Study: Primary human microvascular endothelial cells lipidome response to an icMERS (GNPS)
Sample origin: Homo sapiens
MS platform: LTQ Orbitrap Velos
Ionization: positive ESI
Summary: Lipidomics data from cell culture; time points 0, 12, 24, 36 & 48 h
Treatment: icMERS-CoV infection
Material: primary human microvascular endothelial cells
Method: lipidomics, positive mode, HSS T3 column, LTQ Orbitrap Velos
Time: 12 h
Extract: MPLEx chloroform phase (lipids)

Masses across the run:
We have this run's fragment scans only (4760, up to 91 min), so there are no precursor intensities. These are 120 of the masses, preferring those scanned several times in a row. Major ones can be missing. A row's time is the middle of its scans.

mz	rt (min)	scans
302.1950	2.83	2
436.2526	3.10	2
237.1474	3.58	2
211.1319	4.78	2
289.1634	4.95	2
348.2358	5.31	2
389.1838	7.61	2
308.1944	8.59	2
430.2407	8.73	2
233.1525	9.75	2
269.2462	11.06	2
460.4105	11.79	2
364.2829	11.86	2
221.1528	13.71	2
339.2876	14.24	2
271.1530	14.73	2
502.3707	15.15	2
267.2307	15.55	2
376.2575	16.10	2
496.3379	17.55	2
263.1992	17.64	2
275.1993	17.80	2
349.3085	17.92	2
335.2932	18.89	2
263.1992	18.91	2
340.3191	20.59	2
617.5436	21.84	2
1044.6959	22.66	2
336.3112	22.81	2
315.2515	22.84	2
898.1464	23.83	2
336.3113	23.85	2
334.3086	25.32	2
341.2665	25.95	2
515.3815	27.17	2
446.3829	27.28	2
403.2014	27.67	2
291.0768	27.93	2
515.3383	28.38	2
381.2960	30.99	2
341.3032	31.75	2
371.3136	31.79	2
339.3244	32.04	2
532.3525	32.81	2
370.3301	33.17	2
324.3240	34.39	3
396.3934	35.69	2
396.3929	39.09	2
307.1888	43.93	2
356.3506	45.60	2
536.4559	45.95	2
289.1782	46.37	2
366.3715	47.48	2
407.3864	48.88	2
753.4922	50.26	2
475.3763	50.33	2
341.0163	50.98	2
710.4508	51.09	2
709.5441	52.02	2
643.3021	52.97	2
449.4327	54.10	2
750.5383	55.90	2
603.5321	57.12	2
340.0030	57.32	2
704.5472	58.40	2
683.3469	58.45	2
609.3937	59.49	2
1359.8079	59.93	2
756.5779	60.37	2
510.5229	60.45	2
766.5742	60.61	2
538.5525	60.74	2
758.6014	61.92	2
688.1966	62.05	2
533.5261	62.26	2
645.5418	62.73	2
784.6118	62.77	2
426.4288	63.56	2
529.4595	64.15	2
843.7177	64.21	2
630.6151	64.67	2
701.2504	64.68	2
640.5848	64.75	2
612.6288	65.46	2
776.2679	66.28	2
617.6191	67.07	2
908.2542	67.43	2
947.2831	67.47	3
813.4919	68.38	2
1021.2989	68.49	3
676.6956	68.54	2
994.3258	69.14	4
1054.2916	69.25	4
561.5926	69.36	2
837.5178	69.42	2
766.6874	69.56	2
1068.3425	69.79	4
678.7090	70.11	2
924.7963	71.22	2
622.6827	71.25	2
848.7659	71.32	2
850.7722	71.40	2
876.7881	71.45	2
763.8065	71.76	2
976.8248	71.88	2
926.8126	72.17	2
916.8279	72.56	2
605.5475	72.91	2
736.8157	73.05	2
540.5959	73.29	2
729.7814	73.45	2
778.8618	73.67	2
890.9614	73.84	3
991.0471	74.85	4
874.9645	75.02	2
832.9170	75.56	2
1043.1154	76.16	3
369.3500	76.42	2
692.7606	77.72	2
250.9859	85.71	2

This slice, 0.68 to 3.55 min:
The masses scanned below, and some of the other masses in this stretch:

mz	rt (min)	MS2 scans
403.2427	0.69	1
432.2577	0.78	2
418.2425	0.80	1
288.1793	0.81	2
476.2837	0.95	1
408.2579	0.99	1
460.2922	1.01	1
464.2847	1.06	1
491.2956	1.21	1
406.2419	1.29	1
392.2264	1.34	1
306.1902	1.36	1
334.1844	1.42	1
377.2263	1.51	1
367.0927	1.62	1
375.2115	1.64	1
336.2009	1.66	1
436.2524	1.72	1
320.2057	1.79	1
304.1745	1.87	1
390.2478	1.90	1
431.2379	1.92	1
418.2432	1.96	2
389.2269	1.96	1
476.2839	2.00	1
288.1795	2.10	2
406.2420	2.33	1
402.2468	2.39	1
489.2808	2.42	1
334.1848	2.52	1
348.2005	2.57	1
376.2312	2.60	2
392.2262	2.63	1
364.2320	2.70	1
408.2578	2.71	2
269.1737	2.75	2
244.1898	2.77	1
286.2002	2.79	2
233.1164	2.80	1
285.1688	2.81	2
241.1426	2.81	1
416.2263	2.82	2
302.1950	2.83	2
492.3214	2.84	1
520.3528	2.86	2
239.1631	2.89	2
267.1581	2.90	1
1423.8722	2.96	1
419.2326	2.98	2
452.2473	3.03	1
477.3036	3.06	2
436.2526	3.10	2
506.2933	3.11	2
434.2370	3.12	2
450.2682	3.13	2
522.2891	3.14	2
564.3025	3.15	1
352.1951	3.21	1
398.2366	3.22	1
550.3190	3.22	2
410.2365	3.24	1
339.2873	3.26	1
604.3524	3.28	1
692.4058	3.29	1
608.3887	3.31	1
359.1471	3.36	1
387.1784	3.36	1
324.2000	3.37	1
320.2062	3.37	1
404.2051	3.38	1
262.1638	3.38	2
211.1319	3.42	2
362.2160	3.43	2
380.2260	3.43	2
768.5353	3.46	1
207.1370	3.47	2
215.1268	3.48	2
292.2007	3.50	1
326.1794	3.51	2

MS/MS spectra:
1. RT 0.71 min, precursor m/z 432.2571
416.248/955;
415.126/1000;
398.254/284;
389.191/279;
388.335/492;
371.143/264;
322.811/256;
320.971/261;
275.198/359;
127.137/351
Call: Unknown.

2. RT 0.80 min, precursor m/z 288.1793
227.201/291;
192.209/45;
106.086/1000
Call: Ion C14H26NO5+, likely [M+H]+ of C14H25NO5; structure open.

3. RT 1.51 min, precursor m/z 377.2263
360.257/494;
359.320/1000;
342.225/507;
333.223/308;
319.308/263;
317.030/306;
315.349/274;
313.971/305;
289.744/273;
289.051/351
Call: No annotation.

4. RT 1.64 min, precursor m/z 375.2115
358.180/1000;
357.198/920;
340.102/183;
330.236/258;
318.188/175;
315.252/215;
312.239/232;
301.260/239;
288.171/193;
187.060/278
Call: Ion formula probably C18H27N6O3+.

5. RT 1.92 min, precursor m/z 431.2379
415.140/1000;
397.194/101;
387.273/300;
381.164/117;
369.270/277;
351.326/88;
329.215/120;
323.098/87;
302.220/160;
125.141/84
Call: Ion formula probably C23H36NaO6+. This scan alone may not settle the call. Some main peaks are unassigned, so the spectrum may be mixed.

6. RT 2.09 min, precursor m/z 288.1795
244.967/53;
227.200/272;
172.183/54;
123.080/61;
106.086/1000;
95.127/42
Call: Composition C14H26NO5+; not identified further. This scan alone may not settle the call.

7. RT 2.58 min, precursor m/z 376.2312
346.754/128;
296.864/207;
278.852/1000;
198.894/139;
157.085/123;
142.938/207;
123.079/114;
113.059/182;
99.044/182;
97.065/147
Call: Ion formula probably C18H34NO7+. This spectrum alone may not be enough to confirm it.

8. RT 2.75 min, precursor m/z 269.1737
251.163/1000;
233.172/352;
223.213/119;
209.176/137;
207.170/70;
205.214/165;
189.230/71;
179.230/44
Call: Ion formula probably C15H25O4+.

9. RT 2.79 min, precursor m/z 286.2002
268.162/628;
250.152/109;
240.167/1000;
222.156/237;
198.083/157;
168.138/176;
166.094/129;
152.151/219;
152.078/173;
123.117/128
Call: Ion formula probably C15H28NO4+. This scan alone may not settle the call. Some main peaks are unassigned, so the spectrum may be mixed.

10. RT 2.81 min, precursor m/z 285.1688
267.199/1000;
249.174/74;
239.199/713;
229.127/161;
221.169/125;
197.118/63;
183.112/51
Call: Composition C15H25O5+; not identified further. This scan alone may not settle the call. Some main peaks are unassigned, so the spectrum may be mixed.

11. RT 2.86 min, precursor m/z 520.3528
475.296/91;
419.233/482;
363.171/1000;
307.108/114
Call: Ion C30H51NO4P+, likely [M+NH4]+ of C30H47O4P; structure open.
Chance of each structure for C30H47O4P [M+NH4]+:
- bis(2,4-ditert-butylphenyl) ethyl phosphate, CCOP(=O)(Oc1ccc(C(C)(C)C)cc1C(C)(C)C)Oc1ccc(C(C)(C)C)cc1C(C)(C)C, p=0.43
- something else, p=0.57

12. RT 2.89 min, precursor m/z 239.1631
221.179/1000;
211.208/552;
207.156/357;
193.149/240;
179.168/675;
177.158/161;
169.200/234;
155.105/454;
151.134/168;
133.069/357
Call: Composition C14H23O3+; not identified further. This scan alone may not settle the call. Some main peaks are unassigned, so the spectrum may be mixed.

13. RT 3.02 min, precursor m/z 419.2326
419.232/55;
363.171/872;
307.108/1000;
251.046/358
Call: Tentatively CC(C)(C)c1ccc(OP(=O)(O)Oc2ccccc2C(C)(C)C)c(C(C)(C)C)c1 or a related isomer (C24H35O4P, [M+H]+). Likely class: Organic phosphoric acids and derivatives.
Chance of each structure for C24H35O4P [M+H]+:
- CC(C)(C)c1ccc(OP(=O)(O)Oc2ccccc2C(C)(C)C)c(C(C)(C)C)c1, p=0.20
- CC(C)(C)c1ccc(OP(=O)(O)Oc2ccc(C(C)(C)C)cc2C(C)(C)C)cc1 (in silico), p=0.05
- something else, p=0.75

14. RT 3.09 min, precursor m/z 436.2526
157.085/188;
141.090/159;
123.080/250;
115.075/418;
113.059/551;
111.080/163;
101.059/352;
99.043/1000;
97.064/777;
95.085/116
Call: Ion formula probably C20H38NO9+. This ion alone may not settle the call.

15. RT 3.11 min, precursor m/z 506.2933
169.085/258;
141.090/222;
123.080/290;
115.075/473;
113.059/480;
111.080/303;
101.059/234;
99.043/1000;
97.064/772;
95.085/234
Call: Formula candidates: C24H44NO10+ 0.71. The first would be C24H40O10 as [M+NH4]+. If C24H44NO10+: fragments: 113.059 C6H9O2+, 99.043 C5H7O2+, 97.064 C6H9O+.

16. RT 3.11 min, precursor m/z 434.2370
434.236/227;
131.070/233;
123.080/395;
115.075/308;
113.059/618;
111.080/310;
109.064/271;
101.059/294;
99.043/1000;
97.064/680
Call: Assigned ions: 113.059 C6H9O2+, 99.043 C5H7O2+, 97.064 C6H9O+. Ion formula probably C20H36NO9+.

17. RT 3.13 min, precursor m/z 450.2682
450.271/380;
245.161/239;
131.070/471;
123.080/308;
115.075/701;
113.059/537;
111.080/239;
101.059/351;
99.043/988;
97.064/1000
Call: Assigned ions: 115.075 C6H11O2+, 113.059 C6H9O2+, 99.043 C5H7O2+, 97.064 C6H9O+. Ion formula probably C21H40NO9+.

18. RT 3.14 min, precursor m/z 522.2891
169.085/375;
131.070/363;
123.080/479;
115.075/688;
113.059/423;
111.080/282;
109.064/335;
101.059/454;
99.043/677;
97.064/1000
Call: Assigned ions: 115.075 C6H11O2+, 99.043 C5H7O2+, 97.064 C6H9O+. Ion C24H44NO11+, likely [M+NH4]+ of C24H40O11; structure open.

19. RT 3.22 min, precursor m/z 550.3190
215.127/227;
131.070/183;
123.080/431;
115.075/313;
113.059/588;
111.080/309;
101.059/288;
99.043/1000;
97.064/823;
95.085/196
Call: Formula candidates: C26H48NO11+ 0.72. The first would be C26H44O11 as [M+NH4]+. Fragments with one fitting formula: 131.070 C6H11O3+, 95.085 C7H11+.

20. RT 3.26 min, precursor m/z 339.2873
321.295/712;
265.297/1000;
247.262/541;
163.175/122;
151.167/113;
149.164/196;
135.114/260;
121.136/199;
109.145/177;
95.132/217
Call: Composition C21H39O3+; not identified further. This scan alone may not settle the call.

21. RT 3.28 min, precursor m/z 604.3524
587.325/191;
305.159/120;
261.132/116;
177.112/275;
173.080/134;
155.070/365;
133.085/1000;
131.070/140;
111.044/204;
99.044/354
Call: Ion C26H54NO14+, likely [M+NH4]+ of C26H50O14; structure open.

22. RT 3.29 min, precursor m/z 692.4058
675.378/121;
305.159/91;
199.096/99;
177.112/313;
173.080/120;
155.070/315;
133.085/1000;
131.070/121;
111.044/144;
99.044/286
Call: Peaks explained: 155.070 C8H11O3+, 133.085 C6H13O3+. Ion formula probably C30H62NO16+.

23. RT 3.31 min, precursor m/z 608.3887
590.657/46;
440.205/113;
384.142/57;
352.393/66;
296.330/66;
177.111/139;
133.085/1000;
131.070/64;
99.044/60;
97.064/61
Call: Formula candidates: C30H59NO9P+ 0.41. Fragments with one fitting formula: 131.070 C6H11O3+.

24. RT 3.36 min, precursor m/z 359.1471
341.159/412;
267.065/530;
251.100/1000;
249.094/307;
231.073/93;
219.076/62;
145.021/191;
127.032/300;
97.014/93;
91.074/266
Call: Ion formula probably C20H23O6+. This scan alone may not settle the call. Some main peaks are unassigned, so the spectrum may be mixed.

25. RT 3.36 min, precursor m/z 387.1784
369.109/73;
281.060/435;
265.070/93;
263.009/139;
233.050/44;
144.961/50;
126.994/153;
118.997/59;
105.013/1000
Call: Ion formula probably C22H27O6+. This scan alone may not settle the call. Some main peaks are unassigned, so the spectrum may be mixed.

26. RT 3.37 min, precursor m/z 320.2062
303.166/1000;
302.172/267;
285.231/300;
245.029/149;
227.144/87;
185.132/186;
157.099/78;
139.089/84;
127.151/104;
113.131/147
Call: Ion formula probably C15H30NO6+. This scan alone may not settle the call.

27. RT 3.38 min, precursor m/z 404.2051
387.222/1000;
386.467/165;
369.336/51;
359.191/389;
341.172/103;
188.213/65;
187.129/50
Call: Ion formula probably C22H30NO6+. This scan alone may not settle the call. Some main peaks are unassigned, so the spectrum may be mixed.

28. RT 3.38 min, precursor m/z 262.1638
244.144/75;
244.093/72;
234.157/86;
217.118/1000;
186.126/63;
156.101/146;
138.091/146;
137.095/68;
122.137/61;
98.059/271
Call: Fragments with one fitting formula: 156.101 C8H14NO2+.

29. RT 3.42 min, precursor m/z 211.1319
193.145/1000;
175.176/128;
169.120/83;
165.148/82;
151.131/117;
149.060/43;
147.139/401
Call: Composition C12H19O3+; not identified further. This scan alone may not settle the call. Some main peaks are unassigned, so the spectrum may be mixed.

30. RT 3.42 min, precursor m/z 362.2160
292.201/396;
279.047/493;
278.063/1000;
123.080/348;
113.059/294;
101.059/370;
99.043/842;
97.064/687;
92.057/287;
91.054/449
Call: Ion C17H32NO7+, likely [M+NH4]+ of C17H28O7; structure open. This scan alone may not settle the call.

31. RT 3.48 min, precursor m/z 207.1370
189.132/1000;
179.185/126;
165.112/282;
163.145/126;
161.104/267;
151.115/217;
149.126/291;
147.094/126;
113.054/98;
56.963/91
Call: Composition C13H19O2+; not identified further. This scan alone may not settle the call. Some main peaks are unassigned, so the spectrum may be mixed.

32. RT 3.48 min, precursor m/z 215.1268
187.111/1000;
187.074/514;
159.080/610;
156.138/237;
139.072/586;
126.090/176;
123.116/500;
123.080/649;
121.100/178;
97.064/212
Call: Ion formula probably C11H19O4+. This spectrum alone may not be enough to confirm it.

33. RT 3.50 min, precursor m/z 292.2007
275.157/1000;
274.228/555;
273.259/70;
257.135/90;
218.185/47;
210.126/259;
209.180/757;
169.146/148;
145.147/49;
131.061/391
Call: Composition C16H26N3O2+; not identified further. This scan alone may not settle the call.

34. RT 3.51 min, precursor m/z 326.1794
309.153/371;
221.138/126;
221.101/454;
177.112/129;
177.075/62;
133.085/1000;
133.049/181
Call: Assigned ions: 309.153 C13H25O8+, 221.138 C10H21O5+, 221.101 C9H17O6+, 177.112 C8H17O4+, 133.085 C6H13O3+, 133.049 C5H9O4+. Tentatively 1,3,6,9,12,15,18-heptaoxacycloicosan-2-one, O=C1OCCOCCOCCOCCOCCOCCO1 or a related isomer (C13H24O8, [M+NH4]+).
Chance of each structure for C13H24O8 [M+NH4]+:
- 1,3,6,9,12,15,18-heptaoxacycloicosan-2-one, O=C1OCCOCCOCCOCCOCCOCCO1, p=0.45
- 1,4,7,10,13,16-hexaoxacyclooctadecane-2-carboxylic acid, O=C(O)C1COCCOCCOCCOCCOCCO1, p=0.05
- something else, p=0.50

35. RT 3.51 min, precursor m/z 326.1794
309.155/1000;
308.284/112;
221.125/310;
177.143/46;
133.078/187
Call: Composition C13H28NO8+; not identified further. This scan alone may not settle the call.

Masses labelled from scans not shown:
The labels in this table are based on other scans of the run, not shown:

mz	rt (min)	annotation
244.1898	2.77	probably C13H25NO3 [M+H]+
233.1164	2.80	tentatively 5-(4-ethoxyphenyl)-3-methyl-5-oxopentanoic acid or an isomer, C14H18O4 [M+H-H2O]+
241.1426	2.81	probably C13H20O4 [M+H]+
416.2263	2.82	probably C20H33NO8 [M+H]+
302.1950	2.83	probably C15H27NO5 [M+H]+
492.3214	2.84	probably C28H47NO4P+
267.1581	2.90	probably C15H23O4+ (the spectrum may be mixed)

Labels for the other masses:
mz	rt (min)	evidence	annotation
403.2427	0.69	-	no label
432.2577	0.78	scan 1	no label
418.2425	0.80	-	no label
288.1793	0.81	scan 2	probably C14H25NO5 [M+H]+
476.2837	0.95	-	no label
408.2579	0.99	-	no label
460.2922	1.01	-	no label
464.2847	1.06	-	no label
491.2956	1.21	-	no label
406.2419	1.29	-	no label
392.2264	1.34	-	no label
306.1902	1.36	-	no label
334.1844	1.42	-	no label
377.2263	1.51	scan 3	no label
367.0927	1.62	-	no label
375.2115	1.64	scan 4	tentatively C18H27N6O3+
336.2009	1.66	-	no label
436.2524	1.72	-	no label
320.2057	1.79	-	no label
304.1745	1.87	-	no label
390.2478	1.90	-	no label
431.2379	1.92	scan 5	tentatively C23H36NaO6+ (the spectrum may be mixed)
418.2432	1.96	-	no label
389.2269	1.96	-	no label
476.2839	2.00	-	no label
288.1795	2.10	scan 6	probably C14H26NO5+
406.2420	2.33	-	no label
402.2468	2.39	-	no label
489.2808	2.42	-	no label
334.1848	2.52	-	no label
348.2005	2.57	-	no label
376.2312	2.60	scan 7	tentatively C18H34NO7+
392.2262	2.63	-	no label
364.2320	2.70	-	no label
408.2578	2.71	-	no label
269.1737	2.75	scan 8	tentatively C15H25O4+
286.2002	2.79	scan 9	tentatively C15H28NO4+ (the spectrum may be mixed)
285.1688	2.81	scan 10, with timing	probably [M+H-NH3]+ of the molecule that gives 302.1950 (C15H27NO5)
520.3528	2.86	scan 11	probably C30H47O4P [M+NH4]+
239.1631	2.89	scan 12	probably C14H23O3+ (the spectrum may be mixed)
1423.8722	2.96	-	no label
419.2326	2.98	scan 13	tentatively CC(C)(C)c1ccc(OP(=O)(O)Oc2ccccc2C(C)(C)C)c(C(C)(C)C)c1 or an isomer, C24H35O4P [M+H]+, usually a lab contaminant
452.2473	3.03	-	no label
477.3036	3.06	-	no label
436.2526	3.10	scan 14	tentatively C20H38NO9+
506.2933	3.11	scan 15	no label
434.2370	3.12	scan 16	tentatively C20H36NO9+
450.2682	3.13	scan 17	tentatively C21H40NO9+
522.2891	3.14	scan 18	probably C24H40O11 [M+NH4]+
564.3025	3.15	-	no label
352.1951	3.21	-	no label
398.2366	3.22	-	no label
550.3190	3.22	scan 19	no label
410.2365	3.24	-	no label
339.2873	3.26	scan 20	probably C21H39O3+
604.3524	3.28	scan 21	probably C26H50O14 [M+NH4]+
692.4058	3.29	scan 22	tentatively C30H62NO16+
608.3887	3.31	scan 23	no label
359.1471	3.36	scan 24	tentatively C20H23O6+ (the spectrum may be mixed)
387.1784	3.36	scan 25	tentatively C22H27O6+ (the spectrum may be mixed)
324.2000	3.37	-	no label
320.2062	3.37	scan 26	tentatively C15H30NO6+
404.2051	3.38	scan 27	tentatively C22H30NO6+ (the spectrum may be mixed)
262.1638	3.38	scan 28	no label
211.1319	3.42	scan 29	probably C12H19O3+ (the spectrum may be mixed)
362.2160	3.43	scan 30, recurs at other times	probably C17H28O7 [M+NH4]+ (perhaps background, or a peak's tail)
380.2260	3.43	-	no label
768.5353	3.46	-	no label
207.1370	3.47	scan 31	probably C13H19O2+ (the spectrum may be mixed)
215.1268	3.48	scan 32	tentatively C11H19O4+
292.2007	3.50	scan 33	probably C16H26N3O2+
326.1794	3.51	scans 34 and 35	tentatively 1,3,6,9,12,15,18-heptaoxacycloicosan-2-one or an isomer, C13H24O8 [M+NH4]+, usually a lab contaminant

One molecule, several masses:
- At 2.83 min, 2 masses probably come from one molecule, C15H27NO5: 302.1950 [M+H]+ and 285.1688 [M+H-NH3]+.